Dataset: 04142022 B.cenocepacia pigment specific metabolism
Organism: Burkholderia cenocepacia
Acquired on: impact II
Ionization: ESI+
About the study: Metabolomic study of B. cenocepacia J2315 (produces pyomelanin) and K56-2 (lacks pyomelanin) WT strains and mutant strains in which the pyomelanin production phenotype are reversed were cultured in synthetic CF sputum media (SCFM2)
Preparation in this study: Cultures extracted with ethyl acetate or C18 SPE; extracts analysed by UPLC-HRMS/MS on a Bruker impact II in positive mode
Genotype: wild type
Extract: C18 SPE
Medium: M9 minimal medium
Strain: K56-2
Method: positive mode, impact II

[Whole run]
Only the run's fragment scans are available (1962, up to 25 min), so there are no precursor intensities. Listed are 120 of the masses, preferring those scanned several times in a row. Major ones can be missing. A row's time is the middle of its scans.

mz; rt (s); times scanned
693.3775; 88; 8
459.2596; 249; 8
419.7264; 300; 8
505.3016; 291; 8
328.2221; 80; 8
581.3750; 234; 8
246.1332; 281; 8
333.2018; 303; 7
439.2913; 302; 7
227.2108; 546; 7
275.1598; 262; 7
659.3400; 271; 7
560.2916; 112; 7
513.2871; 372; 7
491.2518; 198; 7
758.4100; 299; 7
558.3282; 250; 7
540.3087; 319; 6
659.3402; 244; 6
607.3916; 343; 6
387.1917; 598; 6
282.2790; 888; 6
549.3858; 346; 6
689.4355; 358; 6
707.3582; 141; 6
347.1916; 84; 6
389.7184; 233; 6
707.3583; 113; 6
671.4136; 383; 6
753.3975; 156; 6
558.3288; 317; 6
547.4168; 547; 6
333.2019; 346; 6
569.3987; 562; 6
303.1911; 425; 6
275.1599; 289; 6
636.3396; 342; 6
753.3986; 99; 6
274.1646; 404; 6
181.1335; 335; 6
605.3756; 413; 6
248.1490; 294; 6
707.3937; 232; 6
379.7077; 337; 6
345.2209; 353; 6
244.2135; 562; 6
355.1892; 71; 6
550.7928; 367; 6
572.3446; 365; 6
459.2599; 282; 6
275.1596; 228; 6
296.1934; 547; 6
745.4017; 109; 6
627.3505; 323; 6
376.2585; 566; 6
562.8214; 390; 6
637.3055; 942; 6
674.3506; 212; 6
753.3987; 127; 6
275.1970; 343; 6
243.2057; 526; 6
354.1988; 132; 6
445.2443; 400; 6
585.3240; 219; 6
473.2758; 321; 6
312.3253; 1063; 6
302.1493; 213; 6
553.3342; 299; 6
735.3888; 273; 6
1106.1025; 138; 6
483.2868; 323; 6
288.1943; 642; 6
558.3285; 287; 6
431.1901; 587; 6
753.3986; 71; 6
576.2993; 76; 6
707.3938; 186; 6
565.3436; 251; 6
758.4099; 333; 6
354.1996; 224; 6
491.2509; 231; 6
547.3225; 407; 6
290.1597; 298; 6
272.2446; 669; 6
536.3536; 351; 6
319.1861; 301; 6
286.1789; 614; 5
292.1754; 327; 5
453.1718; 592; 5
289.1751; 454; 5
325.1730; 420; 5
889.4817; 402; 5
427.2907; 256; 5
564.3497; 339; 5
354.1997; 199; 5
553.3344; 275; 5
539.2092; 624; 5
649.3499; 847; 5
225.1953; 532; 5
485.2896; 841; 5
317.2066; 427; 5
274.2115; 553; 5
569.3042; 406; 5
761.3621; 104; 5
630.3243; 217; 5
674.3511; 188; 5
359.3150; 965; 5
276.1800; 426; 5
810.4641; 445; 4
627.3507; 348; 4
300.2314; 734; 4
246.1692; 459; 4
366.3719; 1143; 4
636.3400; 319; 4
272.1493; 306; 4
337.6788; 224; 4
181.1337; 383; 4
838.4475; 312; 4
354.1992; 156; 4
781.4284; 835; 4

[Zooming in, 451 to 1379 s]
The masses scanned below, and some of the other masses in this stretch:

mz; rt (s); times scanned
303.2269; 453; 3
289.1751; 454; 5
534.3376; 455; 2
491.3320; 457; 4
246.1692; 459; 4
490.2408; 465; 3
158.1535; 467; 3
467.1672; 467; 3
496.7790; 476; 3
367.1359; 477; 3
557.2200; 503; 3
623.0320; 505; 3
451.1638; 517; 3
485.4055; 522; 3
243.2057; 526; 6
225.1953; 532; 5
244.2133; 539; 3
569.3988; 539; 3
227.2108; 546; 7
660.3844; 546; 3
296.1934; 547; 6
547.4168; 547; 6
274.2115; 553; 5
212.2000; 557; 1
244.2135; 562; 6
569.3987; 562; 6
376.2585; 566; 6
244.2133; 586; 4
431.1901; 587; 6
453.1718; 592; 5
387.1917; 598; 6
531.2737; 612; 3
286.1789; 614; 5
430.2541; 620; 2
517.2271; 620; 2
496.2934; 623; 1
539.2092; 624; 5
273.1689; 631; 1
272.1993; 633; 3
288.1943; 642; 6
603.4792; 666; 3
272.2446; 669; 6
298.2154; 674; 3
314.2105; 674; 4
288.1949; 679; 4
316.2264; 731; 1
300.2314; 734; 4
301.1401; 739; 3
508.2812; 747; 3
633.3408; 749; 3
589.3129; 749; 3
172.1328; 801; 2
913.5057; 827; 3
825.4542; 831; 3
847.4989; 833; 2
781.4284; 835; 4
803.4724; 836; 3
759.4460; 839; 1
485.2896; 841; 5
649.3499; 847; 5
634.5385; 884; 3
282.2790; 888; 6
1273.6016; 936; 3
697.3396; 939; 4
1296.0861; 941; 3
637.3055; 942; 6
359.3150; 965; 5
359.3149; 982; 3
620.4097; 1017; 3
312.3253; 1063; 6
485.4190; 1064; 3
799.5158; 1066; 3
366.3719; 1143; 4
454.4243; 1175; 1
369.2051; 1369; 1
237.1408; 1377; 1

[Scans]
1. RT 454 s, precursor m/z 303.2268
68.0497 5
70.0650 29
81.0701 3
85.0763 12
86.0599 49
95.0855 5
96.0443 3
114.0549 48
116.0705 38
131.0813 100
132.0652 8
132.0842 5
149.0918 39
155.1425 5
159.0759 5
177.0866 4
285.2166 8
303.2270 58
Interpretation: Likely formula C15H30N2O4 ([M+H]+, ion C15H31N2O4+). Estimated probability 0.99.
Peak formulas, by exact mass: m/z 68.0497 C4H6N+; m/z 70.0650 C4H8N+; m/z 85.0763 C4H9N2+; m/z 86.0599 C4H8NO+; m/z 95.0855 C7H11+; m/z 114.0549 C5H8NO2+; m/z 116.0705 C5H10NO2+; m/z 132.0652 C5H10NO3+; m/z 149.0918 C5H13N2O3+; m/z 155.1425 C10H19O+; m/z 159.0759 C6H11N2O3+; m/z 285.2166 C15H29N2O3+ (H2O lost); m/z 303.2270 C15H31N2O4+ (precursor)

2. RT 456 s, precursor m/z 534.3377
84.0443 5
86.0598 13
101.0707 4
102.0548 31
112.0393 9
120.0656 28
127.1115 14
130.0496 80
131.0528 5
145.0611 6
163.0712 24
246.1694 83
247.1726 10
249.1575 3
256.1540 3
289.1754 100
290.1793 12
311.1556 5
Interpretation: By mass alone: 130.0496 C5H8NO3+, 120.0656 C4H10NO3+, 112.0393 C5H6NO2+, 102.0548 C4H8NO2+, 86.0598 C4H8NO+. Formula: undetermined. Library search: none.

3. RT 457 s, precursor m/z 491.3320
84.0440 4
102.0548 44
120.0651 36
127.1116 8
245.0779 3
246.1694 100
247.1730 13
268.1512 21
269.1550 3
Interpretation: Composition C24H47N2O8+; not identified further. Estimated probability 0.98.
Peak formulas, by exact mass: m/z 84.0440 C4H6NO+; m/z 102.0548 C4H8NO2+; m/z 120.0651 C4H10NO3+; m/z 127.1116 C8H15O+; m/z 246.1694 C12H24NO4+

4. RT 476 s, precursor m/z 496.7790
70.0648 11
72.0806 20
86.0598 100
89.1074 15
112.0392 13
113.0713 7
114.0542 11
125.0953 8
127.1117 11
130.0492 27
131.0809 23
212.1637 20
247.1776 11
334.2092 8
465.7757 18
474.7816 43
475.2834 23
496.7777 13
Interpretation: By mass alone: 130.0492 C5H8NO3+, 114.0542 C5H8NO2+, 113.0713 C5H9N2O+, 112.0392 C5H6NO2+, 89.1074 C4H13N2+, 86.0598 C4H8NO+, 72.0806 C4H10N+, 70.0648 C4H8N+. Formula: undetermined. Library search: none.

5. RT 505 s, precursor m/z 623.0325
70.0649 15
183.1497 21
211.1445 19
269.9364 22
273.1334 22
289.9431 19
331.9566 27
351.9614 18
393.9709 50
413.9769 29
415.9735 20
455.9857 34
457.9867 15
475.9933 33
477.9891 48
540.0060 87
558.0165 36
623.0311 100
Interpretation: By mass alone: 70.0649 C4H8N+. Often a marker: 70.0649 (proline immonium); isomers are possible. Formula: undetermined. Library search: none.

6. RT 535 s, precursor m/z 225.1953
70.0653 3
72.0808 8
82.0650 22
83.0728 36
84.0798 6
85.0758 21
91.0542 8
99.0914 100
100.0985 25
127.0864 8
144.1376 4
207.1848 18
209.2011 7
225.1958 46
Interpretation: Composition C13H25N2O+; not identified further. Estimated probability 0.98.
Peak formulas, by exact mass: m/z 72.0808 C4H10N+; m/z 82.0650 C5H8N+; m/z 84.0798 C5H10N+; m/z 85.0758 C4H9N2+; m/z 91.0542 C7H7+; m/z 99.0914 C5H11N2+; m/z 127.0864 C6H11N2O+ (C7H14 lost); m/z 207.1848 C13H23N2+ (H2O lost); m/z 225.1958 C13H25N2O+ (precursor)

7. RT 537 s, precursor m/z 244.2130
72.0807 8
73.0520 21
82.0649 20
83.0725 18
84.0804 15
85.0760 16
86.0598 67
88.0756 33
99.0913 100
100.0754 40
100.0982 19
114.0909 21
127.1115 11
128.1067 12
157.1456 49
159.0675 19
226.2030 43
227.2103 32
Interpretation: Neutral losses: H2O to 226.2030. Formula candidates: C11H26N5O+, score 0.70. If right, neutral C11H25N5O, [M+H]+. Under C11H26N5O+: assigned product ions: 226.2030 C11H24N5+, 157.1456 C7H17N4+, 128.1067 C7H14NO+, 127.1115 C8H15O+, 114.0909 C6H12NO+, 100.0754 C5H10NO+, 99.0913 C5H11N2+, 88.0756 C4H10NO+, 86.0598 C4H8NO+, 85.0760 C4H9N2+, 84.0804 C5H10N+, 82.0649 C5H8N+, 72.0807 C4H10N+. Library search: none.

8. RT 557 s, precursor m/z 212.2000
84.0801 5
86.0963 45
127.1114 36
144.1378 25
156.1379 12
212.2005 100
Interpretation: Likely formula C13H25NO ([M+H]+, ion C13H26NO+). Estimated probability 0.94.
Peak formulas, by exact mass: m/z 84.0801 C5H10N+; m/z 86.0963 C5H12N+; m/z 127.1114 C8H15O+ (C5H11N lost); m/z 144.1378 C8H18NO+ (C5H8 lost); m/z 156.1379 C9H18NO+ (C4H8 lost); m/z 212.2005 C13H26NO+ (precursor)
Ranked candidates for C13H25NO [M+H]+: C=CCCCNC(=O)CCCCCCC (in silico) (0.12); 1-(2-methylpyrrolidin-1-yl)octan-1-one, CCCCCCCC(=O)N1CCCC1C (0.04); not listed (0.84)

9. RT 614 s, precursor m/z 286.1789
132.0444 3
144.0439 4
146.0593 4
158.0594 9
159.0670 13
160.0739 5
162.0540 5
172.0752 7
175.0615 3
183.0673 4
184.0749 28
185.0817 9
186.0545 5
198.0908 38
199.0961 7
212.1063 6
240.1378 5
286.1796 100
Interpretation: [M+H]+ of C18H23NO2; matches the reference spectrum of CCCCCC=CCc1c(C)c(O)c2ccccc2[n+]1[O-].
Peak formulas, by exact mass: m/z 132.0444 C8H6NO+; m/z 144.0439 C9H6NO+; m/z 146.0593 C9H8NO+; m/z 158.0594 C10H8NO+; m/z 159.0670 C10H9NO+•; m/z 162.0540 C9H8NO2+; m/z 172.0752 C11H10NO+; m/z 184.0749 C12H10NO+; m/z 186.0545 C11H8NO2+; m/z 198.0908 C13H12NO+ (C5H12O lost); m/z 212.1063 C14H14NO+ (C4H10O lost); m/z 240.1378 C16H18NO+ (C2H6O lost); m/z 286.1796 C18H24NO2+ (precursor)

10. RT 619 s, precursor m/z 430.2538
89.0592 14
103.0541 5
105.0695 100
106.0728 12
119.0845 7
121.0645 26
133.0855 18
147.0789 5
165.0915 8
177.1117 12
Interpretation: By mass alone: 105.0695 C8H9+, 89.0592 C4H9O2+. Formula candidates: C20H36N3O7+, score 0.17. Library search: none.

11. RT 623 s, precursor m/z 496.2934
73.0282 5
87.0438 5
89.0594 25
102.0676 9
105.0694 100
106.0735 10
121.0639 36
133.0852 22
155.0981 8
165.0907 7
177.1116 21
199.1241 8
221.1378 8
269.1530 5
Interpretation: By mass alone: 105.0694 C8H9+, 89.0594 C4H9O2+, 73.0282 C3H5O2+. Often a marker: 89.0594 (polyethylene glycol unit); isomers are possible. Formula: undetermined. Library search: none.

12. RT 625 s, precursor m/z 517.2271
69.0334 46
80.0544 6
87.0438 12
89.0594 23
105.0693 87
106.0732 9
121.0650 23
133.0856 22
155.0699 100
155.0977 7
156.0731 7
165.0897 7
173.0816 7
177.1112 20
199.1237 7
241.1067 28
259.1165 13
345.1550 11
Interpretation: Likely formula C24H36O12 ([M+H]+, ion C24H37O12+). Estimated probability 0.84.
Peak formulas, by exact mass: m/z 69.0334 C4H5O+; m/z 87.0438 C4H7O2+; m/z 89.0594 C4H9O2+; m/z 105.0693 C8H9+; m/z 121.0650 C8H9O+; m/z 133.0856 C6H13O3+; m/z 155.0699 C8H11O3+; m/z 173.0816 C8H13O4+; m/z 177.1112 C8H17O4+; m/z 241.1067 C12H17O5+; m/z 259.1165 C12H19O6+; m/z 345.1550 C16H25O8+
Ranked candidates: CC1CC(=O)OC(C)CC(=O)OC(C)CC(=O)OC(C)CC(=O)OC(C)CC(=O)OC(C)CC(=O)O1 as [M+H]+ (0.45); CC(O)CC(=O)OC(C)CC(=O)OC(C)CC(=O)OC(C)CC(=O)OC(C)CC(=O)OC(C)CC(=O)O as [M+H-H2O]+ (0.08); CC=CC(=O)OCC(O)C(O)COC(=O)C=CC as [2M+H]+ (0.05); CCC1OC(=O)C(CC)OC(=O)C(CC)OC(=O)C(CC)OC(=O)C(CC)OC(=O)C(CC)OC1=O as [M+H]+ (0.03); not listed (0.39)

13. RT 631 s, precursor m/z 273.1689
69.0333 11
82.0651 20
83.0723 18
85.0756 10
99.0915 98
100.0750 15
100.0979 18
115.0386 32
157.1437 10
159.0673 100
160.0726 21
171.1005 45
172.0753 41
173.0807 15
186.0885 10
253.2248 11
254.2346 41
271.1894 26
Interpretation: By mass alone: 115.0386 C5H7O3+, 99.0915 C5H11N2+, 85.0756 C4H9N2+, 82.0651 C5H8N+. Formula: undetermined. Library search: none.

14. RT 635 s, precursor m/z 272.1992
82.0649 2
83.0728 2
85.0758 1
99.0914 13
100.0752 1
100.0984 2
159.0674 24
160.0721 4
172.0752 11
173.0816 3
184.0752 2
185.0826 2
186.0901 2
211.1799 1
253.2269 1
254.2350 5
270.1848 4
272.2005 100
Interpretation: Likely formula C18H25NO ([M+H]+, ion C18H26NO+). Estimated probability 0.99. Likely class: Quinolines and derivatives.
Peak formulas, by exact mass: m/z 82.0649 C5H8N+; m/z 100.0752 C5H10NO+; m/z 159.0674 C10H9NO+•; m/z 172.0752 C11H10NO+; m/z 272.2005 C18H26NO+ (precursor)

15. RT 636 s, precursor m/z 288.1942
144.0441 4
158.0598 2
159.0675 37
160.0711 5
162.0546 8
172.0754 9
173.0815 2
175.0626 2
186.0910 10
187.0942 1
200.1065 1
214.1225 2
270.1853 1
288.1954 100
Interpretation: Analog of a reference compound (CCCCCCCCCc1c(C)c(O)c2ccccc2[n+]1[O-]); mass difference -14.0157, -CH2. 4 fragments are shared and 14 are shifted. Formula C18H25NO2, [M+H]+. Most simply one CH2 fewer (demethylated form or lower homolog), position undetermined. The formula is firmer than the structure.
Peak formulas, by exact mass: m/z 144.0441 C9H6NO+; m/z 158.0598 C10H8NO+; m/z 159.0675 C10H9NO+•; m/z 162.0546 C9H8NO2+; m/z 172.0754 C11H10NO+; m/z 186.0910 C12H12NO+; m/z 200.1065 C13H14NO+ (C5H12O lost); m/z 214.1225 C14H16NO+ (C4H10O lost); m/z 270.1853 C18H24NO+ (H2O lost); m/z 288.1954 C18H26NO2+ (precursor)

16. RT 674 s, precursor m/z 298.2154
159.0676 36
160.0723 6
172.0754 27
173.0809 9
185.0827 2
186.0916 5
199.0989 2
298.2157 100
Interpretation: Tentatively CCCCCCCCC=CCc1cc(=O)c2ccccc2[nH]1 or a related isomer (C20H27NO, [M+H]+). Estimated probability 0.53. Likely class: Quinolines and derivatives.
Peak formulas, by exact mass: m/z 159.0676 C10H9NO+•; m/z 172.0754 C11H10NO+; m/z 186.0916 C12H12NO+; m/z 298.2157 C20H28NO+ (precursor)

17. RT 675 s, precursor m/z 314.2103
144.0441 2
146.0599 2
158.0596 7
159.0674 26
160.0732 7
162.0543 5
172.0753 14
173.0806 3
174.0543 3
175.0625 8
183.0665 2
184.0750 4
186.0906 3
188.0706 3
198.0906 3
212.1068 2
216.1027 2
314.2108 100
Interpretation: Likely formula C20H27NO2 ([M+H]+, ion C20H28NO2+). Estimated probability 0.91.
Peak formulas, by exact mass: m/z 144.0441 C9H6NO+; m/z 146.0599 C9H8NO+; m/z 158.0596 C10H8NO+; m/z 159.0674 C10H9NO+•; m/z 162.0543 C9H8NO2+; m/z 172.0753 C11H10NO+; m/z 174.0543 C10H8NO2+; m/z 175.0625 C10H9NO2+•; m/z 184.0750 C12H10NO+; m/z 186.0906 C12H12NO+; m/z 188.0706 C11H10NO2+; m/z 198.0906 C13H12NO+; m/z 212.1068 C14H14NO+; m/z 216.1027 C13H14NO2+ (C7H14 lost); m/z 314.2108 C20H28NO2+ (precursor)

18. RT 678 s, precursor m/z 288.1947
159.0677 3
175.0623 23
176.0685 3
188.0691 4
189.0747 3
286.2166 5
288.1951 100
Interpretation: Composition C18H26NO2+; not identified further. Estimated probability 0.98. Likely class: Quinolines and derivatives. This scan alone may not settle the call.
Peak formulas, by exact mass: m/z 159.0677 C10H9NO+•; m/z 175.0623 C10H9NO2+•; m/z 288.1951 C18H26NO2+ (precursor)

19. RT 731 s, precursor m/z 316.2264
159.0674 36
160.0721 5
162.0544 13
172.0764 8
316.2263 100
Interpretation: Likely formula C20H29NO2 ([M+H]+, ion C20H30NO2+). Estimated probability 0.89. Likely class: Quinolines and derivatives.
Peak formulas, by exact mass: m/z 159.0674 C10H9NO+•; m/z 162.0544 C9H8NO2+; m/z 172.0764 C11H10NO+; m/z 316.2263 C20H30NO2+ (precursor)
Ranked candidates for C20H29NO2 [M+H]+: O=c1cc(CCCCCCCCCCCO)[nH]c2ccccc12 (in silico) (0.10); not listed (0.90)

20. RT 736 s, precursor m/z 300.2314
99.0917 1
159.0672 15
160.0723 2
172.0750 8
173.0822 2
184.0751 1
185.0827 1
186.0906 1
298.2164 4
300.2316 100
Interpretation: Tentatively 2-Undecyl-4(1H)-quinolinone, CCCCCCCCCCCc1cc(=O)c2ccccc2[nH]1 or a related isomer (C20H29NO, [M+H]+). Estimated probability 0.68. Likely class: Quinolines and derivatives.
Peak formulas, by exact mass: m/z 159.0672 C10H9NO+•; m/z 172.0750 C11H10NO+; m/z 186.0906 C12H12NO+; m/z 300.2316 C20H30NO+ (precursor)

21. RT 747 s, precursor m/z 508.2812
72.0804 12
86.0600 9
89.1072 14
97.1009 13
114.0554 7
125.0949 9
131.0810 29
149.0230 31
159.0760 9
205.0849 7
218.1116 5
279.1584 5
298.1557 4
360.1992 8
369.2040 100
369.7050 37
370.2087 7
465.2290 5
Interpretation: By mass alone: 159.0760 C6H11N2O3+, 114.0554 C5H8NO2+, 97.1009 C7H13+, 89.1072 C4H13N2+, 86.0600 C4H8NO+, 72.0804 C4H10N+. Formula: undetermined. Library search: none.

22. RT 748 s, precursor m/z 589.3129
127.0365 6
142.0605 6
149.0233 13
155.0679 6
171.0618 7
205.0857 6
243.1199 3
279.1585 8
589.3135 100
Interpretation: By mass alone: 142.0605 C5H8N3O2+. Formula candidates: C34H46NaO7+, score 0.20. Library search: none.

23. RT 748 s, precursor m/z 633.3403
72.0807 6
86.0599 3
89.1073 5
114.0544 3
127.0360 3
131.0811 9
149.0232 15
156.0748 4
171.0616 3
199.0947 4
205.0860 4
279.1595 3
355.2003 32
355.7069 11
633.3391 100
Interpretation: By mass alone: 114.0544 C5H8NO2+, 89.1073 C4H13N2+, 86.0599 C4H8NO+, 72.0807 C4H10N+. Formula: undetermined. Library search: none.

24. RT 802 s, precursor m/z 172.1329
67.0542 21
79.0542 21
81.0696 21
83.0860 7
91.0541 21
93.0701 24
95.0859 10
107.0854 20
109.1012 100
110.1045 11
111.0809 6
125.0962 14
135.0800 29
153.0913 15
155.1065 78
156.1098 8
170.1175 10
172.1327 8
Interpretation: Composition C9H18NO2+; not identified further. Estimated probability 1.00.
Peak formulas, by exact mass: m/z 67.0542 C5H7+; m/z 79.0542 C6H7+; m/z 81.0696 C6H9+ (C3H9NO2 lost); m/z 83.0860 C6H11+ (C3H7NO2 lost); m/z 91.0541 C7H7+; m/z 93.0701 C7H9+; m/z 95.0859 C7H11+ (C2H7NO2 lost); m/z 107.0854 C8H11+; m/z 109.1012 C8H13+ (CH5NO2 lost); m/z 111.0809 C7H11O+ (C2H7NO lost); m/z 125.0962 C8H13O+ (CH5NO lost); m/z 155.1065 C9H15O2+ (NH3 lost); m/z 172.1327 C9H18NO2+ (precursor)

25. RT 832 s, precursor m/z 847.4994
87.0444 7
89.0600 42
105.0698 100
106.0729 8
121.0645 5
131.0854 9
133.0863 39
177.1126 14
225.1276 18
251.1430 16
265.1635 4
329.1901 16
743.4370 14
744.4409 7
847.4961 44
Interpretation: By mass alone: 133.0863 C6H13O3+, 105.0698 C8H9+, 89.0600 C4H9O2+, 87.0444 C4H7O2+. Often a marker: 133.0863 (polyethylene glycol unit), 89.0600 (polyethylene glycol unit); isomers are possible. Formula: undetermined. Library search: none.

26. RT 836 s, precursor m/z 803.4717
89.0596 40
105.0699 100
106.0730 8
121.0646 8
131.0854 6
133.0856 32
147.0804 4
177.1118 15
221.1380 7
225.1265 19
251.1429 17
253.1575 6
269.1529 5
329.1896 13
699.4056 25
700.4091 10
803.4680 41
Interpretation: By mass alone: 105.0699 C8H9+, 89.0596 C4H9O2+. Often a marker: 89.0596 (polyethylene glycol unit); isomers are possible. Formula: undetermined. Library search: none.

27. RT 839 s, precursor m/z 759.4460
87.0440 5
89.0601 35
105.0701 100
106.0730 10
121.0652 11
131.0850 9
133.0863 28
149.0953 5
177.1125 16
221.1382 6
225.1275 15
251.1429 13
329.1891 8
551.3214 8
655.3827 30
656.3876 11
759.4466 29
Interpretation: By mass alone: 133.0863 C6H13O3+, 121.0652 C8H9O+, 105.0701 C8H9+, 89.0601 C4H9O2+. Often a marker: 133.0863 (polyethylene glycol unit), 89.0601 (polyethylene glycol unit); isomers are possible. Formula: undetermined. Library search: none.

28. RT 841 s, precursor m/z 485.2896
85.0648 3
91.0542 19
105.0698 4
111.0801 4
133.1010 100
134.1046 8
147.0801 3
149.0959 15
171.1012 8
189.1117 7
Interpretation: C29H40O6, [M+H]+: CCCc1ccc(C2OC(C(O)CO)C3OC(c4ccc(CCC)cc4)OC(CCC)C3O2)cc1 or an isomer (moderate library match).
Peak formulas, by exact mass: m/z 91.0542 C7H7+; m/z 105.0698 C8H9+; m/z 111.0801 C7H11O+; m/z 133.1010 C10H13+; m/z 147.0801 C10H11O+; m/z 149.0959 C10H13O+

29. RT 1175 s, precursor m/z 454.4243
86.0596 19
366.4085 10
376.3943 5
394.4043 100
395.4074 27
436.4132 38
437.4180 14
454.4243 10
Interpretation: Likely formula C28H55NO3 ([M+H]+, ion C28H56NO3+). Estimated probability 0.89.
Peak formulas, by exact mass: m/z 86.0596 C4H8NO+; m/z 366.4085 C25H52N+ (C3H4O3 lost); m/z 376.3943 C26H50N+ (C2H6O3 lost); m/z 394.4043 C26H52NO+ (C2H4O2 lost); m/z 436.4132 C28H54NO2+ (H2O lost); m/z 454.4243 C28H56NO3+ (precursor)
Ranked candidates for C28H55NO3 [M+H]+: CCCCCCCCCCCCCCCCCCCCCCCC(=O)C(CO)NC(C)=O (in silico) (0.12); not listed (0.88)

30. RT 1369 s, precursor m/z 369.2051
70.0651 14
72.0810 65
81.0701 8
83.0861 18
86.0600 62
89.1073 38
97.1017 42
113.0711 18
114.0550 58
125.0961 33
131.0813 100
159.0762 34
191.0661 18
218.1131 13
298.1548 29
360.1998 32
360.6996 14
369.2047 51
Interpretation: By mass alone: 159.0762 C6H11N2O3+, 114.0550 C5H8NO2+, 113.0711 C5H9N2O+, 97.1017 C7H13+, 89.1073 C4H13N2+, 86.0600 C4H8NO+, 83.0861 C6H11+, 81.0701 C6H9+, 72.0810 C4H10N+, 70.0651 C4H8N+. Formula: undetermined. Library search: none.

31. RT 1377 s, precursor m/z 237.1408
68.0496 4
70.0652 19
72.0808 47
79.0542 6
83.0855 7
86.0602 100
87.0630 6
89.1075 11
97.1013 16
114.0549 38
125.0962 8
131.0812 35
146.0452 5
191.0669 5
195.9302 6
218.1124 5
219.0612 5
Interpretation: By mass alone: 97.1013 C7H13+, 83.0855 C6H11+, 79.0542 C6H7+, 72.0808 C4H10N+, 70.0652 C4H8N+. Often a marker: 70.0652 (proline immonium); isomers are possible. Formula: undetermined. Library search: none.

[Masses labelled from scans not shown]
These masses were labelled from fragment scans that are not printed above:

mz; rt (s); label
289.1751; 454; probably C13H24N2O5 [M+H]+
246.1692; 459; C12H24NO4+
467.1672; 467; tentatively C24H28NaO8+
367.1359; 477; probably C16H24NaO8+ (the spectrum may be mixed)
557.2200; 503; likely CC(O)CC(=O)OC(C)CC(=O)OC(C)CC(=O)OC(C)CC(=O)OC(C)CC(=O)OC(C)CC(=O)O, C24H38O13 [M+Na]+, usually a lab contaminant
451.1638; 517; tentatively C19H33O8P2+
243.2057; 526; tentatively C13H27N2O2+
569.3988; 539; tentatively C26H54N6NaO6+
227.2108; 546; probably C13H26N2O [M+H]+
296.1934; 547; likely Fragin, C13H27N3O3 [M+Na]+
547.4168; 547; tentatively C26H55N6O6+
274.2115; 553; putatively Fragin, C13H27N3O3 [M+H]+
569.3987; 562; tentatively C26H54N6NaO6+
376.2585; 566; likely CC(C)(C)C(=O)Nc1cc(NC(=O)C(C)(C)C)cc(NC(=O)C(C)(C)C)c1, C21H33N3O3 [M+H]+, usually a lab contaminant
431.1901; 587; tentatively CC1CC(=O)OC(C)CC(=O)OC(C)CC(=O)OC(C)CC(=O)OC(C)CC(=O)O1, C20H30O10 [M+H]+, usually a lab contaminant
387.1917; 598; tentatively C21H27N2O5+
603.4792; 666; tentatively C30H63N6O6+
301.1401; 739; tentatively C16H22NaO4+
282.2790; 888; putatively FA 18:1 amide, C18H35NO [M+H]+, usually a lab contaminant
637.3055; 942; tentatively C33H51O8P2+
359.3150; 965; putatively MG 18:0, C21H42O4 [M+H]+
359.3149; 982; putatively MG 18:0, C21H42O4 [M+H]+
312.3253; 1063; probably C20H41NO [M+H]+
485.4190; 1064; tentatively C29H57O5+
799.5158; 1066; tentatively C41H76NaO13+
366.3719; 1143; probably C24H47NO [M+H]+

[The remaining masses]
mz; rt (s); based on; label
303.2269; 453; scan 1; probably C15H30N2O4 [M+H]+
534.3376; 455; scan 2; unknown
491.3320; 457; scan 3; C24H47N2O8+
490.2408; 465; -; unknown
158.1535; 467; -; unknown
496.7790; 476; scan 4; unknown
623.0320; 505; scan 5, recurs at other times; unknown (perhaps background, or a peak's tail)
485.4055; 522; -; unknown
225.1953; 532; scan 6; C13H25N2O+
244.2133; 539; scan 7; unknown
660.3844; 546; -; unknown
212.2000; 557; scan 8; probably C13H25NO [M+H]+
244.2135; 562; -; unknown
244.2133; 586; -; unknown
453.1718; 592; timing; probably [M+Na]+ of the molecule that gives 431.1901 (C20H30O10), usually a lab contaminant
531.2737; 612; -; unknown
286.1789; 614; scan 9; putatively CCCCCC=CCc1c(C)c(O)c2ccccc2[n+]1[O-], C18H23NO2 [M+H]+
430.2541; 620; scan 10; unknown
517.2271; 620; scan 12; probably C24H36O12 [M+H]+
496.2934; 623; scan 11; unknown
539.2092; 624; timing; probably [M+Na]+ of the molecule that gives 517.2271 (C24H36O12)
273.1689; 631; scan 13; unknown
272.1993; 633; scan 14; probably C18H25NO [M+H]+
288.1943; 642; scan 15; probably C18H25NO2 [M+H]+
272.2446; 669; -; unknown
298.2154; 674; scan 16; tentatively CCCCCCCCC=CCc1cc(=O)c2ccccc2[nH]1 or an isomer, C20H27NO [M+H]+
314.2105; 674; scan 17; probably C20H27NO2 [M+H]+
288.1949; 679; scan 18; probably C18H26NO2+
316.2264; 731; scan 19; probably C20H29NO2 [M+H]+
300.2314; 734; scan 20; tentatively 2-Undecyl-4(1H)-quinolinone or an isomer, C20H29NO [M+H]+
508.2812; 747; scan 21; unknown
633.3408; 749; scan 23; unknown
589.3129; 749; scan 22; unknown
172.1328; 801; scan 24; C9H18NO2+
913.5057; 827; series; likely an ethoxylated polymer, in a series 44.026 Da apart in neutral mass
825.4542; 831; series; likely an ethoxylated polymer, in a series 44.026 Da apart in neutral mass
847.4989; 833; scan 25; unknown
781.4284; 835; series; likely an ethoxylated polymer, in a series 44.026 Da apart in neutral mass
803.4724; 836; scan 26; unknown
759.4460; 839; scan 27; unknown
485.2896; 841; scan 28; tentatively CCCc1ccc(C2OC(C(O)CO)C3OC(c4ccc(CCC)cc4)OC(CCC)C3O2)cc1 or an isomer, C29H40O6 [M+H]+
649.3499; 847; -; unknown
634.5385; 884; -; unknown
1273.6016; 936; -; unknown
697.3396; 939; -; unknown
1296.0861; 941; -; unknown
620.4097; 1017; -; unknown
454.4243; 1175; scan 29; probably C28H55NO3 [M+H]+
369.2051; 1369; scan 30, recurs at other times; unknown (perhaps background, or a peak's tail)
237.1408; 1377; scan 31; unknown

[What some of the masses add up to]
- At 587 s, 2 masses probably come from one molecule, tentatively CC1CC(=O)OC(C)CC(=O)OC(C)CC(=O)OC(C)CC(=O)OC(C)CC(=O)O1 (C20H30O10), usually a lab contaminant: 431.1901 [M+H]+ and 453.1718 [M+Na]+.
- At 620 s, 2 masses probably come from one molecule, C24H36O12: 517.2271 [M+H]+ and 539.2092 [M+Na]+.